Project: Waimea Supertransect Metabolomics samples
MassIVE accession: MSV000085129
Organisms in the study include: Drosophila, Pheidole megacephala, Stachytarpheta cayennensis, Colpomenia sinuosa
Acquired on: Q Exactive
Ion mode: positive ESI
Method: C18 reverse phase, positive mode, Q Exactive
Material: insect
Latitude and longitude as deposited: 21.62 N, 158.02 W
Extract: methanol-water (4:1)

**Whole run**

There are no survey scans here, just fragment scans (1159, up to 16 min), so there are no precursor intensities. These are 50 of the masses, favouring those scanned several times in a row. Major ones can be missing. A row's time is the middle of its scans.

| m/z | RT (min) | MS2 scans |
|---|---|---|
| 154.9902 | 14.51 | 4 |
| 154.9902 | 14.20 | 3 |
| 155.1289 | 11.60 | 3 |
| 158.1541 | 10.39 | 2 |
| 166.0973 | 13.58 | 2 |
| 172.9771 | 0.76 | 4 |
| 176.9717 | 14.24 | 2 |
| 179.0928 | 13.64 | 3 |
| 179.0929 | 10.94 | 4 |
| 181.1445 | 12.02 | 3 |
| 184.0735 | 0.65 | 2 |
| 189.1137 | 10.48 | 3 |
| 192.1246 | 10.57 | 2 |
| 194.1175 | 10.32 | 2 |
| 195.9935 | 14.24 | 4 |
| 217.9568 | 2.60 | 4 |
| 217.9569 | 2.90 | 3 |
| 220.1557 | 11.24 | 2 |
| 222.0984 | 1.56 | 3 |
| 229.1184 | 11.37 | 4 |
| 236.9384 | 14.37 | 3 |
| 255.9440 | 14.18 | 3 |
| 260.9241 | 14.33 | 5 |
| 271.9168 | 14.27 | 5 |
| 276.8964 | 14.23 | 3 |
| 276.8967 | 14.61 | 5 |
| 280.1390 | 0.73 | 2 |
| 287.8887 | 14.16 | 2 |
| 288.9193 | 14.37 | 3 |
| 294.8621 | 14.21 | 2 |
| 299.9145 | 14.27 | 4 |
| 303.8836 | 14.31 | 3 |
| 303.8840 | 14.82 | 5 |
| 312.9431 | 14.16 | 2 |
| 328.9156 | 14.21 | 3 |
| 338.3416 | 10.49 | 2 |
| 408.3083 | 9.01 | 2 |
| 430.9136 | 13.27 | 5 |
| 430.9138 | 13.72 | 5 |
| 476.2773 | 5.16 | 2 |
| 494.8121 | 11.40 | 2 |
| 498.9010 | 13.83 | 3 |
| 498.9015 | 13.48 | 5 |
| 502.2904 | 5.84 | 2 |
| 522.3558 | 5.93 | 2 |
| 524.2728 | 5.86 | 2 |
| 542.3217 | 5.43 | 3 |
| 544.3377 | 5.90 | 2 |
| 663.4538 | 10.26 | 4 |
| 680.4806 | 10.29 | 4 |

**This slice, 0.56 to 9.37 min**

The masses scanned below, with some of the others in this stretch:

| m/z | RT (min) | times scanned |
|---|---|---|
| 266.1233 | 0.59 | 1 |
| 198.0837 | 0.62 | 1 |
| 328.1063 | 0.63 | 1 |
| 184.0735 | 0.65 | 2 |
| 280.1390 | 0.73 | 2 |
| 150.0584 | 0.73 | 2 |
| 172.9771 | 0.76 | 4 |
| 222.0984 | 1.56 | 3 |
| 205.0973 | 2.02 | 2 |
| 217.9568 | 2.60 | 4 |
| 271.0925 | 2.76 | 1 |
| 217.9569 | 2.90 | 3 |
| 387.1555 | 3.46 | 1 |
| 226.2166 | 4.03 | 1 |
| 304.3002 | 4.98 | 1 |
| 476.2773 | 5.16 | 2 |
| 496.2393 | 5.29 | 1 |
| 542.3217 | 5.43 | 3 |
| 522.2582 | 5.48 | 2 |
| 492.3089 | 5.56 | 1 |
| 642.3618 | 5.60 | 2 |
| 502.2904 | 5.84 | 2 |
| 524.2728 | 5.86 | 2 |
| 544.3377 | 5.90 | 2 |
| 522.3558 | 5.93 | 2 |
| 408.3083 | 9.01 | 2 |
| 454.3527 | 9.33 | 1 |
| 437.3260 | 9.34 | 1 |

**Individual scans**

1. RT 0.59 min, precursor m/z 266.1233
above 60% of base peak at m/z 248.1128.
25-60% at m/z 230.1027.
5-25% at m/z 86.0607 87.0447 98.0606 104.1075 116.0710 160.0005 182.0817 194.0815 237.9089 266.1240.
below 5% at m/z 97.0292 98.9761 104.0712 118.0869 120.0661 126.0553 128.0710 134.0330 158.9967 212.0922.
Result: Ion C10H20NO7+, likely [M+H]+ of C10H19NO7; structure open.

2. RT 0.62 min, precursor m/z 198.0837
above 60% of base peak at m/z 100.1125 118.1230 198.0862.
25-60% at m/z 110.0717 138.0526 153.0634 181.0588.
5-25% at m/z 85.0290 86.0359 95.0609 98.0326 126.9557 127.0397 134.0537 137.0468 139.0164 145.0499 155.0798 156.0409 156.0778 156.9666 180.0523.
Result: Neutral losses: NH3 to 181.0588, CH3NO to 153.0634. Fragments with one fitting formula: 85.0290 C4H5O2+.

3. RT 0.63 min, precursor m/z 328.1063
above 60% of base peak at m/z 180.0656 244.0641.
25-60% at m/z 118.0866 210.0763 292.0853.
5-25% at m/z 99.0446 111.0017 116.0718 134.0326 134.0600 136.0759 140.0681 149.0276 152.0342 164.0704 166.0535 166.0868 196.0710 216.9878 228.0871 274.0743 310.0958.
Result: Ion C11H22NO8S+, likely [M+H]+ of C11H21NO8S; structure open. Estimated probability 0.88. Class: Carboxylic acids and derivatives.
Annotated peaks: 310.0958 C11H20NO7S+ (H2O lost); 292.0853 C11H18NO6S+ (2 H2O lost); 244.0641 C10H14NO4S+; 228.0871 C10H14NO5+; 210.0763 C10H12NO4+; 180.0656 C9H10NO3+; 166.0868 C9H12NO2+; 166.0535 C5H12NO3S+; 164.0704 C9H10NO2+; 152.0342 C7H6NO3+; 149.0276 C5H9O3S+; 136.0759 C8H10NO+; 134.0600 C8H8NO+; 118.0866 C5H12NO2+; 116.0718 C5H10NO2+; 99.0446 C5H7O2+
Possible structures for C11H21NO8S [M+H]+ (probability): CS(=O)CCC(NCC(=O)C(O)C(O)C(O)CO)C(=O)O (in silico) 0.13; other 0.87

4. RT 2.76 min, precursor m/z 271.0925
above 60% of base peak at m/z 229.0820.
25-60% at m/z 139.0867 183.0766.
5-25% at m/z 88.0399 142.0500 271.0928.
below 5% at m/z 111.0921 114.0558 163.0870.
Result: Ion C11H15N2O6+, likely [M+H]+ of C11H14N2O6; structure open. Estimated probability 0.88. Class: Carboxylic acids and derivatives.
Annotated peaks: 271.0928 precursor; 229.0820 C9H13N2O5+ (C2H2O lost); 183.0766 C8H11N2O3+ (C3H4O3 lost); 142.0500 C6H8NO3+; 139.0867 C7H11N2O+; 88.0399 C3H6NO2+

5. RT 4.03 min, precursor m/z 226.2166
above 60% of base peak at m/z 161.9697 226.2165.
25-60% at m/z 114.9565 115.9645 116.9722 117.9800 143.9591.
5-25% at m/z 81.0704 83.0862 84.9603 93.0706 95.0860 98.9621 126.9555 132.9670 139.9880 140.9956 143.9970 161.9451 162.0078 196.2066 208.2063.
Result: Composition C14H28NO+; not identified further. This scan alone may not settle the call. Some main peaks are unassigned, so the spectrum may be mixed.

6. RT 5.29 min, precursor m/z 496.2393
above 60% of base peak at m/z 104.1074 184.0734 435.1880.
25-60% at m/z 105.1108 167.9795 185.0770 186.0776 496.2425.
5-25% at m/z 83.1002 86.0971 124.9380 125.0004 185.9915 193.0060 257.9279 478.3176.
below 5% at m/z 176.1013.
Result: Fragments with one fitting formula: 104.1074 C5H14NO+, 86.0971 C5H12N+. Commonly read as 104.1074 (choline), though other structures fit.

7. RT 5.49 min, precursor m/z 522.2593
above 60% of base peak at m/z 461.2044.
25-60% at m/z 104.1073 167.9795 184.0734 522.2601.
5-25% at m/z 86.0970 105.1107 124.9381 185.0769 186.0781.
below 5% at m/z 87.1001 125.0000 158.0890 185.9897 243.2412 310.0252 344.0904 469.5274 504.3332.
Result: Fragments with one fitting formula: 104.1073 C5H14NO+, 86.0970 C5H12N+. Commonly read as 104.1073 (choline), though other structures fit.

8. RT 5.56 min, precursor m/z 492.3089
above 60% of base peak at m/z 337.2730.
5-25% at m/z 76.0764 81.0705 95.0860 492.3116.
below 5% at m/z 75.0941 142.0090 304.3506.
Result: Fragments with one fitting formula: 95.0860 C7H11+, 81.0705 C6H9+, 76.0764 C3H10NO+.

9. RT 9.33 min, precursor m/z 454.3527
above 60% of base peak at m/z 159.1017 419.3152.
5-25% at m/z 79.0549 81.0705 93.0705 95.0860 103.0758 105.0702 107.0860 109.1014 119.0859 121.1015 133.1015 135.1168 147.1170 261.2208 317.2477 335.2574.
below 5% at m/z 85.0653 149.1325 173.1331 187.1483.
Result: Composition C26H48NO5+; not identified further. Estimated probability 1.00.
Annotated peaks: 187.1483 C14H19+; 173.1331 C13H17+; 159.1017 C8H15O3+; 149.1325 C11H17+; 147.1170 C11H15+; 135.1168 C10H15+; 133.1015 C10H13+; 121.1015 C9H13+; 119.0859 C9H11+; 109.1014 C8H13+; 107.0860 C8H11+; 105.0702 C8H9+; 103.0758 C5H11O2+; 95.0860 C7H11+; 93.0705 C7H9+; 85.0653 C5H9O+; 81.0705 C6H9+; 79.0549 C6H7+

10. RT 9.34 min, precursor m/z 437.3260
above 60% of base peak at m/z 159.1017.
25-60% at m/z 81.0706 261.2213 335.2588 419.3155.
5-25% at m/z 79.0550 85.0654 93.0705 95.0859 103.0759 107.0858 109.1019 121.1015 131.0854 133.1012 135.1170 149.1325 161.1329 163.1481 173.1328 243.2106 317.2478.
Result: Ion formula probably C26H45O5+.
Annotated peaks: 335.2588 C21H35O3+; 317.2478 C21H33O2+; 173.1328 C13H17+; 163.1481 C12H19+; 161.1329 C12H17+; 159.1017 C8H15O3+; 149.1325 C11H17+; 135.1170 C10H15+; 133.1012 C10H13+; 131.0854 C10H11+; 121.1015 C9H13+; 109.1019 C8H13+; 107.0858 C8H11+; 103.0759 C5H11O2+; 95.0859 C7H11+; 93.0705 C7H9+; 85.0654 C5H9O+; 81.0706 C6H9+; 79.0550 C6H7+

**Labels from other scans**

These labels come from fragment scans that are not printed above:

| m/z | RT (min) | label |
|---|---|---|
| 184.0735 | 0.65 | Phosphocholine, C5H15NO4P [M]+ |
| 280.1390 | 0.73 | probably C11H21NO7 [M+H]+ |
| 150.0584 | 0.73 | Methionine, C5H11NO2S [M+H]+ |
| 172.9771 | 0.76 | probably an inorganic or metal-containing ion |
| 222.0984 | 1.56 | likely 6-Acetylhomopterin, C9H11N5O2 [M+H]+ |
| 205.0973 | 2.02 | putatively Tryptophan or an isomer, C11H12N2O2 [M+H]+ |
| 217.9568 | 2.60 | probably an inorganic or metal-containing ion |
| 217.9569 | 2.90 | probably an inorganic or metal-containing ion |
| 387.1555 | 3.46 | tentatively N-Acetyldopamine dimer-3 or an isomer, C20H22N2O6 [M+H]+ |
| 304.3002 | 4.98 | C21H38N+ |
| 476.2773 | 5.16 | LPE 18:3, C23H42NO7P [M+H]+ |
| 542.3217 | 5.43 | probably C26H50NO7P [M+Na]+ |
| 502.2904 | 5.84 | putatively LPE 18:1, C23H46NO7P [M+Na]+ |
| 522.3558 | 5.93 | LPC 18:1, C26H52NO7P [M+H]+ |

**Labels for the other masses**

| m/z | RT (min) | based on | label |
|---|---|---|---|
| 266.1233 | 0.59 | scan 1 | probably C10H19NO7 [M+H]+ |
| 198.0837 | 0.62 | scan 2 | unknown |
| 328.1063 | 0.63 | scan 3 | probably C11H21NO8S [M+H]+ |
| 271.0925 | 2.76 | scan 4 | probably C11H14N2O6 [M+H]+ |
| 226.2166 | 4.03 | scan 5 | probably C14H28NO+ (the spectrum may be mixed) |
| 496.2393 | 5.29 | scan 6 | unknown |
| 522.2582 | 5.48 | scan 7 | unknown |
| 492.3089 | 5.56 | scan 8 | unknown |
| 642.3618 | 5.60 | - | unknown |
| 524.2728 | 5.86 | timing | probably [M+2Na-H]+ of the molecule that gives 502.2904 (putatively LPE 18:1) |
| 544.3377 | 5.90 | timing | probably [M+Na]+ of the molecule that gives 522.3558 (LPC 18:1) |
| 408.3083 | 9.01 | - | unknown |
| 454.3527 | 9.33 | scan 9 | C26H48NO5+ |
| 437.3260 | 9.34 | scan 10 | tentatively C26H45O5+ |

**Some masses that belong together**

- At 5.84 min, 2 masses probably come from one molecule, putatively LPE 18:1 (C23H46NO7P): 502.2904 [M+Na]+ and 524.2728 [M+2Na-H]+.
- At 5.93 min, 2 masses probably come from one molecule, LPC 18:1 (C26H52NO7P): 522.3558 [M+H]+ and 544.3377 [M+Na]+.